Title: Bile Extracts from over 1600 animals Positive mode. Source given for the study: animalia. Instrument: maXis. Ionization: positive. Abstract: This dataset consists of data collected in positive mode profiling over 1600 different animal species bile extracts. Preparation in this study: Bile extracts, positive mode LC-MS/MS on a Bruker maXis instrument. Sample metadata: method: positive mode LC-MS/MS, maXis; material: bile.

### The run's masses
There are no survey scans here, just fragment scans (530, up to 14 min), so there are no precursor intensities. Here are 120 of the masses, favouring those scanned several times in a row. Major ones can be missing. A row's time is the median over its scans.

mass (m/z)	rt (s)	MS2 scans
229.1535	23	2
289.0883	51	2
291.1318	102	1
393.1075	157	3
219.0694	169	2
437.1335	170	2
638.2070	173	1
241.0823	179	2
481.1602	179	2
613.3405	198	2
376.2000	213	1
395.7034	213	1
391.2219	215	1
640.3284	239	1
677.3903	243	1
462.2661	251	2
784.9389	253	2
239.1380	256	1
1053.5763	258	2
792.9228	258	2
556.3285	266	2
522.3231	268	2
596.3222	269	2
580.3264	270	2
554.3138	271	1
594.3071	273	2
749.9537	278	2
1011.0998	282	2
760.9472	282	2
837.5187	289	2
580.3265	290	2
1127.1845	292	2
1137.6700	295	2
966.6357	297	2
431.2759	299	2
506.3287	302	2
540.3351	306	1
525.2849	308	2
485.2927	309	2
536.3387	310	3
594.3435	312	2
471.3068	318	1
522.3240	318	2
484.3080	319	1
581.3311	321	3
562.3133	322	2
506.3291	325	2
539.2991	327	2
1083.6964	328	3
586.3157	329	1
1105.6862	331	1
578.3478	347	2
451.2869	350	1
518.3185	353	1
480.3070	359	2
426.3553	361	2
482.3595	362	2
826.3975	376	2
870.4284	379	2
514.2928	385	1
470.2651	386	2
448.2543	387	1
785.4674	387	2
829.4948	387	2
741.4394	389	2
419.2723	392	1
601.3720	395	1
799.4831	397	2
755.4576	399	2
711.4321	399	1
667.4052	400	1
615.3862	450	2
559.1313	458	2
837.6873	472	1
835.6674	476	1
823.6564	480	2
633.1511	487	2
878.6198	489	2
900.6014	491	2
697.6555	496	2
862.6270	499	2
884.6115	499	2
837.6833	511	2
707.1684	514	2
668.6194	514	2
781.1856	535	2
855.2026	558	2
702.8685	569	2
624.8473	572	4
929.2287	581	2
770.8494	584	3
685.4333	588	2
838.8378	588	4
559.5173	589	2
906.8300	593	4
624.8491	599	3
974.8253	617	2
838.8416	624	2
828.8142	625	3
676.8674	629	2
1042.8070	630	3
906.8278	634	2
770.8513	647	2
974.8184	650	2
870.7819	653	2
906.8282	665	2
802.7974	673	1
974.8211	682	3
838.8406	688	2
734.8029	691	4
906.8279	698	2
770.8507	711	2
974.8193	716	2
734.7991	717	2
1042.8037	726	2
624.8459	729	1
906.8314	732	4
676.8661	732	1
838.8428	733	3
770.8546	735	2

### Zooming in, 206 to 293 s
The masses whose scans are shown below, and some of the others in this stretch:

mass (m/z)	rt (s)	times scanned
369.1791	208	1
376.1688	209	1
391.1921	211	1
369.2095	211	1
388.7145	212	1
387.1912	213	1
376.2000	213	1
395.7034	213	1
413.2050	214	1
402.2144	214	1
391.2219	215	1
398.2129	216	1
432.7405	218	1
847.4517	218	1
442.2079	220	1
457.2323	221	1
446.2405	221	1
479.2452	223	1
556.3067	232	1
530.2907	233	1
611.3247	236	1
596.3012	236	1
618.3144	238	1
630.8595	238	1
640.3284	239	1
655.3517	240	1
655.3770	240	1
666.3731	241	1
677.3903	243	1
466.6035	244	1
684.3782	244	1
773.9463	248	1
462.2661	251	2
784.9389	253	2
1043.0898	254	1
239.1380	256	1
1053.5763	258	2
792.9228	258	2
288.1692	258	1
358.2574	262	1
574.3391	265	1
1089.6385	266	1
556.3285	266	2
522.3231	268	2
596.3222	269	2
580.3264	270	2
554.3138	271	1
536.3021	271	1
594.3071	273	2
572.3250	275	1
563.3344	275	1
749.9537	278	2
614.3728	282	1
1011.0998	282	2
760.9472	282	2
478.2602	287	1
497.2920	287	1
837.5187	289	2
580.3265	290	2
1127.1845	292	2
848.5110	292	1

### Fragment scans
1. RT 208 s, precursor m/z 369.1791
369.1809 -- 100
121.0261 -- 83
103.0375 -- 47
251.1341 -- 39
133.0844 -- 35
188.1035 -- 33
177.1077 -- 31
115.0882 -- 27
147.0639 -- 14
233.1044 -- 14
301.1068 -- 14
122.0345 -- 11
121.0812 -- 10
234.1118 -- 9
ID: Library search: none. No formula scored well. Small ions: 103.0375 C4H7O3+.

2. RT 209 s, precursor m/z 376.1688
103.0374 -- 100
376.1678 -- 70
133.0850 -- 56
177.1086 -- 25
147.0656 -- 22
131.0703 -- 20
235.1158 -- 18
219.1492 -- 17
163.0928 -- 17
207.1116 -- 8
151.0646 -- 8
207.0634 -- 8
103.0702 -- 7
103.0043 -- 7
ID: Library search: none. No formula scored well. Small ions: 103.0374 C4H7O3+.

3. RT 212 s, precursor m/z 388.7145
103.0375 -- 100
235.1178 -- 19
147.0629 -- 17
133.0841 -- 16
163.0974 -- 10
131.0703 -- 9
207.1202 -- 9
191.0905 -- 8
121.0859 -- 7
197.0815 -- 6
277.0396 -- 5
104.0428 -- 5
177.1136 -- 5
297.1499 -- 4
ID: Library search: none. No formula scored well. Small ions: 121.0859 C5H13O3+, 103.0375 C4H7O3+.

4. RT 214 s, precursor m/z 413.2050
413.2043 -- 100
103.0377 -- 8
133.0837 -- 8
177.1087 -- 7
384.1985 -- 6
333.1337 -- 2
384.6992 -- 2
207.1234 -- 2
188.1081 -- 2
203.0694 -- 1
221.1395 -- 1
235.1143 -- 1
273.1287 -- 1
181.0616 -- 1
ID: Best ion formula, uncertain: C23H29N2O5+. This scan alone may not settle the call.

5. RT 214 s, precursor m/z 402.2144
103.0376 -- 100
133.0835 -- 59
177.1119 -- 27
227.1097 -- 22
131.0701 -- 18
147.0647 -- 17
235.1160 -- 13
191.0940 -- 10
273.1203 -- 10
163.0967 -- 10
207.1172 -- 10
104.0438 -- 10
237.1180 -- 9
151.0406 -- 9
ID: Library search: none. No formula scored well. Small ions: 103.0376 C4H7O3+.

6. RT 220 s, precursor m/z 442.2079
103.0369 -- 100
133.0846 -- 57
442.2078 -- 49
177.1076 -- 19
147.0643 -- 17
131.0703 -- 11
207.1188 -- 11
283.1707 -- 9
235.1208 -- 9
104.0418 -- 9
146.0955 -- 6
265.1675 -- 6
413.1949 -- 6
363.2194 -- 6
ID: Best ion formula, uncertain: C24H29N2O6+. What was isolated is the M+1 isotope of that ion.

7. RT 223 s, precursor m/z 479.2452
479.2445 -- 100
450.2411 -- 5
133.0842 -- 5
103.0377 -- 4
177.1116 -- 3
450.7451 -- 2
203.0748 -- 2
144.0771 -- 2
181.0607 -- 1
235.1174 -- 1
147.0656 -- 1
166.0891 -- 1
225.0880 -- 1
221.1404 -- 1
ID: Best ion formula, uncertain: C26H39O6S+. This ion alone may not settle the call.
Assigned peaks: 103.0377 C4H7O3+; 147.0656 C6H11O4+; 203.0748 C9H15O3S+; 235.1174 C10H19O6+; 479.2445 C26H39O6S+ precursor

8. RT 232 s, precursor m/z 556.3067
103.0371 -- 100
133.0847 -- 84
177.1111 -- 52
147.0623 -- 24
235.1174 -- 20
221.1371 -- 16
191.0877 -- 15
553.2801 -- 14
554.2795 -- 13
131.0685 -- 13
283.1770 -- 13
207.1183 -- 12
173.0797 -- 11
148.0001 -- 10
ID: Ion formula C30H47KNO6+; adduct and structure open. This ion alone may not settle the call.
Assigned peaks: 131.0685 C6H11O3+; 148.0001 C2H7KNO4+; 173.0797 C8H13O4+; 207.1183 C16H15+; 235.1174 C10H19O6+

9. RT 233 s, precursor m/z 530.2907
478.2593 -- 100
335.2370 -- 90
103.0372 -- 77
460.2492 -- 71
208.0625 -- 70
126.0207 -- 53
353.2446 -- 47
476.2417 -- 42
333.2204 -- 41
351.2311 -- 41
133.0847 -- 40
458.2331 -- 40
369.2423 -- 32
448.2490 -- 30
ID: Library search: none. No formula scored well.

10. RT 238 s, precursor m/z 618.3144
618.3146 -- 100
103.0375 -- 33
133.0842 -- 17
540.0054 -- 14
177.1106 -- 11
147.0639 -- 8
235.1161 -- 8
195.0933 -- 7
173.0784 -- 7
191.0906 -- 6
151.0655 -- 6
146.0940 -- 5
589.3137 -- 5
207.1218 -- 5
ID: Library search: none. No formula scored well. Small ions: 103.0375 C4H7O3+.

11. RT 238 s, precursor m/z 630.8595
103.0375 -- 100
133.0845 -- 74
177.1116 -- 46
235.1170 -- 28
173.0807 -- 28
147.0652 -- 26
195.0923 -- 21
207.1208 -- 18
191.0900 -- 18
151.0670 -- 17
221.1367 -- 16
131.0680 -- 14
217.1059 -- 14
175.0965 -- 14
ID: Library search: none. No formula scored well. Small ions: 103.0375 C4H7O3+.

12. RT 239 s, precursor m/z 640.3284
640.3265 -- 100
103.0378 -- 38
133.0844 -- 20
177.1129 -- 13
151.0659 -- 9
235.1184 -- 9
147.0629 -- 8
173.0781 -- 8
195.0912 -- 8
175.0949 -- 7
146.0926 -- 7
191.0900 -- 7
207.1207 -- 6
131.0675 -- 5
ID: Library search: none. No formula scored well. Small ions: 103.0378 C4H7O3+.

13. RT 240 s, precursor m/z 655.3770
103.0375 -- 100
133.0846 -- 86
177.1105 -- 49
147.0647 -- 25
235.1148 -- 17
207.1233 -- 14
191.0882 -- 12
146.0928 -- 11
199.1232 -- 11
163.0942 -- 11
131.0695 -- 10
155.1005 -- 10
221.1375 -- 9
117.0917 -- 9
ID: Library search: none. No formula scored well. Small ions: 103.0375 C4H7O3+.

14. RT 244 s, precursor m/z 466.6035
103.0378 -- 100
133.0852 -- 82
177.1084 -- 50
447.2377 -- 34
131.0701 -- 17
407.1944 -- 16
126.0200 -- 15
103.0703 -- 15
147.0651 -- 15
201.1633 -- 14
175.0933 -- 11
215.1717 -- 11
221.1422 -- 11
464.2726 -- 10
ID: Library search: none. No formula scored well. Small ions: 103.0378 C4H7O3+.

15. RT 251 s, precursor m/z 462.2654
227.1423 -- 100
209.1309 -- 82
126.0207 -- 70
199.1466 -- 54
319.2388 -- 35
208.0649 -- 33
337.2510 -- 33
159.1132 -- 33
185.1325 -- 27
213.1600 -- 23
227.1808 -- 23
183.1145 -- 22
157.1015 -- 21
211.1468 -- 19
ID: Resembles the [M+H-2H2O]+ spectrum of Taurodeoxycholic acid (CC(CCC(=O)NCCS(=O)(=O)O)C1CCC2C3CCC4CC(O)CCC4(C)C3CC(O)C12C, m/z 464.2829); the precursor differs by -H2. Ion formula C26H40NO4S+. Treat the relationship as a lead only.
Assigned peaks: 126.0207 C2H8NO3S+; 157.1015 C12H13+; 185.1325 C14H17+; 199.1466 C15H19+; 208.0649 C7H14NO4S+; 209.1309 C16H17+; 211.1468 C16H19+; 227.1423 C16H19O+; 319.2388 C24H31+; 337.2510 C24H33O+

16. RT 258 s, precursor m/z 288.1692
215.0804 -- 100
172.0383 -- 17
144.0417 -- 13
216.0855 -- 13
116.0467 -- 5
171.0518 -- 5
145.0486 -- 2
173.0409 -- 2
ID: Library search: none. Formula candidates: C16H22N3O2+ 0.43.

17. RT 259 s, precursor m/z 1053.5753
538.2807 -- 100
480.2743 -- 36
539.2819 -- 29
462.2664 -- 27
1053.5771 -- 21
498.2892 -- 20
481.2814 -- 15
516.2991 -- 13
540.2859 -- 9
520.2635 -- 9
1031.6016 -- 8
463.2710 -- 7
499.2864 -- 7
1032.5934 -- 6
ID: Ion formula C52H90N2NaO14S2+; adduct and structure open.

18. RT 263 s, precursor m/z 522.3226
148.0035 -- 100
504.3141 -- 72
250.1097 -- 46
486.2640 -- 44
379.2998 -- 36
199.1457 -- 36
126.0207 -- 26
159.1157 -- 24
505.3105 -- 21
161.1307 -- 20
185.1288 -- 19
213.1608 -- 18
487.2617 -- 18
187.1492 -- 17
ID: C29H48NO5S+; most likely C29H51NO7S as [M+H-2H2O]+. No structure assigned. Likely class: Steroids and steroid derivatives. This scan alone may not settle the call.
Assigned peaks: 126.0207 C2H8NO3S+; 159.1157 C12H15+; 161.1307 C12H17+; 187.1492 C14H19+; 250.1097 C10H20NO4S+; 504.3141 C29H46NO4S+ (H2O lost)

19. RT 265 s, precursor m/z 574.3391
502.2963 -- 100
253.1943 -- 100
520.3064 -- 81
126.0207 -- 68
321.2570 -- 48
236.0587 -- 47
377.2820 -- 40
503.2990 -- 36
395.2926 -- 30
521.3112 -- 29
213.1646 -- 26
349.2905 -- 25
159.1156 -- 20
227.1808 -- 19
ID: C29H51NO8S, [M+H]+, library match (level 2). SMILES CC12CCC(O)CC1CC(O)C1C2CC(O)C2(C)C(C(C)CCC(O)C(C)C(=O)NCCS(=O)(=O)O)CCC12.
Assigned peaks: 126.0207 C2H8NO3S+; 159.1156 C12H15+; 213.1646 C16H21+; 236.0587 C8H14NO5S+; 253.1943 C19H25+; 377.2820 C27H37O+; 395.2926 C27H39O2+; 502.2963 C29H44NO4S+; 520.3064 C29H46NO5S+ (3 H2O lost)

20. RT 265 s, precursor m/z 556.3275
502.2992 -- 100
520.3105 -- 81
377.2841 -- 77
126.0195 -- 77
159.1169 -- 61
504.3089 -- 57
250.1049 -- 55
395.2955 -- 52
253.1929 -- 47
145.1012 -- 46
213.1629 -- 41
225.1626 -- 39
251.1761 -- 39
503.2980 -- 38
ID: Ion formula C29H50NO7S+; adduct and structure open. Likely class: Steroids and steroid derivatives.
Assigned peaks: 126.0195 C5H4NO3+; 145.1012 C11H13+; 159.1169 C12H15+; 213.1629 C16H21+; 225.1626 C17H21+; 253.1929 C19H25+; 502.2992 C29H44NO4S+ (3 H2O lost); 503.2980 C26H47O7S+ (C3H3N lost); 520.3105 C29H46NO5S+ (2 H2O lost)

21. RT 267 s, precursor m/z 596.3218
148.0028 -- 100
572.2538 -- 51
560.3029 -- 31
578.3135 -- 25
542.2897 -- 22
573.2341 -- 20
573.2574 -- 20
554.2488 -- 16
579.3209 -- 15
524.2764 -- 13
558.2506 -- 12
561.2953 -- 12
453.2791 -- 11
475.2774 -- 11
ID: Elutes with scan 19, and the two masses fit one molecule, C29H51NO8S, as [M+H]+ there and [M+Na]+ here. The ion is then C29H51NNaO8S+.
Assigned peaks: 578.3135 C29H49NNaO7S+ (H2O lost)

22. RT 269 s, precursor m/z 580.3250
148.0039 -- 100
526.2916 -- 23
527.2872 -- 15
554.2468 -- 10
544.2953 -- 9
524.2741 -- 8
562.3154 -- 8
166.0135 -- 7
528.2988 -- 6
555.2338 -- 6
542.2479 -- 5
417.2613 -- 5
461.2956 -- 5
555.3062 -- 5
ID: Best ion formula, uncertain: C29H51NNaO7S+. Likely class: Steroids and steroid derivatives.
Assigned peaks: 166.0135 C7H4NO4+; 562.3154 C29H49NNaO6S+ (H2O lost)

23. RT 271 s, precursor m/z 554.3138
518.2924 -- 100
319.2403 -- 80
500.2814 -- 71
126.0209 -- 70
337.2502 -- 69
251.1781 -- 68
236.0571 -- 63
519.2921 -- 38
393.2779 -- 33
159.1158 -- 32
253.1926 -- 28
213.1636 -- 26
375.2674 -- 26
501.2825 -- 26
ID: Level 3: related to the [M+H-H2O]+ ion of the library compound, CC(CCC(O)C(C)C(=O)NCCS(=O)(=O)O)C1CCC2C3C(O)CC4CC(O)CCC4(C)C3CC(O)C12C, with -H2 (-2.0157 Da). Ion formula C29H48NO7S+. The link is tentative.
Assigned peaks: 126.0209 C2H8NO3S+; 159.1158 C12H15+; 213.1636 C16H21+; 251.1781 C19H23+; 253.1926 C19H25+; 337.2502 C24H33O+; 500.2814 C29H42NO4S+ (3 H2O lost); 518.2924 C29H44NO5S+ (2 H2O lost)

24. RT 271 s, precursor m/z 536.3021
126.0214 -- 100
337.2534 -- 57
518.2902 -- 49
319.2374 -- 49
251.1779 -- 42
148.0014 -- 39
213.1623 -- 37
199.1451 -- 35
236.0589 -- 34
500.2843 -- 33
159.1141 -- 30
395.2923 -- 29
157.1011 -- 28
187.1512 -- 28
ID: Best ion formula, uncertain: C29H46NO6S+. This scan alone may not settle the call.
Assigned peaks: 126.0214 C2H8NO3S+; 157.1011 C12H13+; 187.1512 C11H23S+; 213.1623 C16H21+; 236.0589 C8H14NO5S+; 251.1779 C19H23+; 395.2923 C27H39O2+; 500.2843 C29H42NO4S+ (2 H2O lost); 518.2902 C29H44NO5S+ (H2O lost)

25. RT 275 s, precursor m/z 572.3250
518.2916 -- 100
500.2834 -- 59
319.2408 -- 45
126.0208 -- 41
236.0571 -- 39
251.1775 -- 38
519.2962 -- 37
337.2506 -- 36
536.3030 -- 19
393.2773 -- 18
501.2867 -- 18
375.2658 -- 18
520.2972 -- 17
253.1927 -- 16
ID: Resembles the [M+H]+ spectrum of a known compound (CC(CCC(O)C(C)C(=O)NCCS(=O)(=O)O)C1CCC2C3C(O)CC4CC(O)CCC4(C)C3CC(O)C12C, m/z 574.3408); the precursor differs by -H2. Ion C29H50NO8S+, neutral C29H49NO8S. Likely change: two fewer hydrogens (one more ring or double bond). The link is tentative.
Assigned peaks: 126.0208 C2H8NO3S+; 251.1775 C19H23+; 253.1927 C19H25+; 375.2658 C27H35O+; 393.2773 C27H37O2+; 500.2834 C29H42NO4S+; 518.2916 C29H44NO5S+ (3 H2O lost); 536.3030 C29H46NO6S+ (2 H2O lost)

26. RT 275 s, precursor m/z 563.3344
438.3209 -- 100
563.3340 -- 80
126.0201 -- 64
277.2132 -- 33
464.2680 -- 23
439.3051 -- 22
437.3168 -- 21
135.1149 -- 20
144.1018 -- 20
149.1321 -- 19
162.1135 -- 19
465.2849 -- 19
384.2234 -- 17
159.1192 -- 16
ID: Best ion formula, uncertain: C27H51N2O8S+. This scan alone may not settle the call.
Assigned peaks: 144.1018 C7H14NO2+; 149.1321 C11H17+; 159.1192 C9H19S+; 162.1135 C7H16NO3+; 437.3168 C25H45N2O2S+; 464.2680 C22H42NO7S+ (C5H9NO lost); 563.3340 C27H51N2O8S+ precursor
Ranked candidates for C27H50N2O8S [M+H]+: C[N+](C)(C)CC(CC(=O)[O-])OC(=O)CCCCCCCC=CCCCCCCCC(=O)NCCS(=O)(=O)O (in silico): 11%; something else: 89%

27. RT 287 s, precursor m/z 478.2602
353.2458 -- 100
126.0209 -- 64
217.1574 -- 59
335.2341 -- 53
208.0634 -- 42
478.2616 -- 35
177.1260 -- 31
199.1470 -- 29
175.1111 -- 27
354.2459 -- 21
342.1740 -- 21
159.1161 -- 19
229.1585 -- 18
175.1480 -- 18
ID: C26H40NO5S+; most likely C26H39NO5S as [M+H]+. No structure assigned. Likely class: Steroids and steroid derivatives.
Assigned peaks: 126.0209 C2H8NO3S+; 159.1161 C12H15+; 175.1111 C12H15O+; 175.1480 C13H19+; 177.1260 C12H17O+; 199.1470 C15H19+; 208.0634 C7H14NO4S+; 217.1574 C15H21O+; 229.1585 C16H21O+; 335.2341 C24H31O+; 342.1740 C17H28NO4S+; 353.2458 C24H33O2+; 354.2459 C20H36NO2S+; 478.2616 C26H40NO5S+ precursor
Ranked candidates: CC(CCC(=O)NCCS(=O)(=O)O)C1CCC2C3C=CC4=CC(=O)CCC4(C)C3CCC12C as [M+H]+ (in silico): 17%; CC(CCC(=O)NCCS(=O)(=O)O)C1CCC2C3C(O)CC4=CC(=O)CCC4(C)C3CCC12C as [M+H-H2O]+: 6%; something else: 77%

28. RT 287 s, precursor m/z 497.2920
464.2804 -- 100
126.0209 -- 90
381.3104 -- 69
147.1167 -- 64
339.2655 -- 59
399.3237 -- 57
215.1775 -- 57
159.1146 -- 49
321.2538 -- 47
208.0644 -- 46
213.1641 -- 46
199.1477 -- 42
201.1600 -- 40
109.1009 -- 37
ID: Ion formula C27H45O6S+; adduct and structure open. Likely class: Steroids and steroid derivatives.
Assigned peaks: 109.1009 C8H13+; 147.1167 C11H15+; 199.1477 C15H19+; 213.1641 C16H21+; 215.1775 C16H23+; 339.2655 C24H35O+; 399.3237 C27H43O2+ (H2O4S lost)

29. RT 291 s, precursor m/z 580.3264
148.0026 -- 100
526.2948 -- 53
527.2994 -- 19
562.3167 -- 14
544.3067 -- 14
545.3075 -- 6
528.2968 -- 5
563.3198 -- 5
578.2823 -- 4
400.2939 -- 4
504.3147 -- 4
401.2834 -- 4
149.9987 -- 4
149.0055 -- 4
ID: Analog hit: (((3a,7a,14a)-3,7,14-trihydroxy-24-oxocholan-24-yl)amino)ethanesulfonic acid | CC(CCC(=O)NCCS(=O)(=O)O)C1CCC2(O)C3C(O)CC4CC(O)CCC4(C)C3CCC12C | [M+Na]+ | delta +42.0470 | +C3H6. Ion C29H51NNaO7S+, neutral C29H51NO7S. Treat the relationship as a lead only.
Assigned peaks: 149.9987 C5H5NNaOS+; 562.3167 C29H49NNaO6S+ (H2O lost)

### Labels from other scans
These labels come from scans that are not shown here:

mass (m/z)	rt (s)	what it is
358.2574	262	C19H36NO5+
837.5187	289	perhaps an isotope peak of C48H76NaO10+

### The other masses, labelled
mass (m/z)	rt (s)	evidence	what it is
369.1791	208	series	probably a PEG-type polymer or detergent, one of a series 44.026 Da apart in neutral mass
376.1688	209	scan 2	unlabelled
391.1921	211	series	probably a PEG-type polymer or detergent, one of a series 44.026 Da apart in neutral mass
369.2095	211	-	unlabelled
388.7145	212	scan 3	unlabelled
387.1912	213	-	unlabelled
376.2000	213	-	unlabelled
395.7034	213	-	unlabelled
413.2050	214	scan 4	tentatively C23H29N2O5+
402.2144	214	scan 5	unlabelled
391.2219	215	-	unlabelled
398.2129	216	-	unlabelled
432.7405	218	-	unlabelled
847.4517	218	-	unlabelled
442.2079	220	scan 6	perhaps an isotope peak of C24H29N2O6+
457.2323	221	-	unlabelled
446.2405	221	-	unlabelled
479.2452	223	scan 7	tentatively C26H39O6S+
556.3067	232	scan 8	probably C30H47KNO6+
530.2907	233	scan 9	unlabelled
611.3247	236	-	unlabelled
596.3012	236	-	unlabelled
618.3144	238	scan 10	unlabelled
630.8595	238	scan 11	unlabelled
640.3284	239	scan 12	unlabelled
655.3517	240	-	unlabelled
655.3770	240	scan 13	unlabelled
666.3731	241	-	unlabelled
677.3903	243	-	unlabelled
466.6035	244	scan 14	unlabelled
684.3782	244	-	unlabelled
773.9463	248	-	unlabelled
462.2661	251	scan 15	C26H40NO4S+
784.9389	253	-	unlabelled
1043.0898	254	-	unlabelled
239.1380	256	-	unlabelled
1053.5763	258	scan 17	probably C52H90N2NaO14S2+
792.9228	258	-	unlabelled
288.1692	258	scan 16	unlabelled
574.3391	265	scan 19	putatively CC(CCC(O)C(C)C(=O)NCCS(=O)(=O)O)C1CCC2C3C(O)CC4CC(O)CCC4(C)C3CC(O)C12C, C29H51NO8S [M+H]+
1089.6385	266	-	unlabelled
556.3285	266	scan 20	C29H50NO7S+
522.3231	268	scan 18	probably C29H51NO7S [M+H-2H2O]+
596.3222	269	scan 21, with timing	probably [M+Na]+ of the molecule that gives 574.3391 (C29H51NO8S)
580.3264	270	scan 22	tentatively C29H51NNaO7S+
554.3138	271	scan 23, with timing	probably [M+H-H2O]+ of the molecule that gives 572.3250 (C29H49NO8S)
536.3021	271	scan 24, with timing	probably [M+H-2H2O]+ of the molecule that gives 572.3250 (C29H49NO8S)
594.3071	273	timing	probably [M+Na]+ of the molecule that gives 572.3250 (C29H49NO8S)
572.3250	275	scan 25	probably C29H49NO8S [M+H]+
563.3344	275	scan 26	tentatively C27H51N2O8S+
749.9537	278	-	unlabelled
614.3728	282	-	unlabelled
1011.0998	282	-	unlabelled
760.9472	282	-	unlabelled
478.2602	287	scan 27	probably C26H39NO5S [M+H]+
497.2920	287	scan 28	C27H45O6S+
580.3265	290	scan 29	probably C29H51NO7S [M+Na]+
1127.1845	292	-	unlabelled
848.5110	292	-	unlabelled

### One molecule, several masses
- At 265 s, 2 masses probably come from one molecule, putatively CC(CCC(O)C(C)C(=O)NCCS(=O)(=O)O)C1CCC2C3C(O)CC4CC(O)CCC4(C)C3CC(O)C12C (C29H51NO8S): 574.3391 [M+H]+ and 596.3222 [M+Na]+.
- At 275 s, 4 masses probably come from one molecule, C29H49NO8S: 572.3250 [M+H]+, 594.3071 [M+Na]+, 554.3138 [M+H-H2O]+ and 536.3021 [M+H-2H2O]+.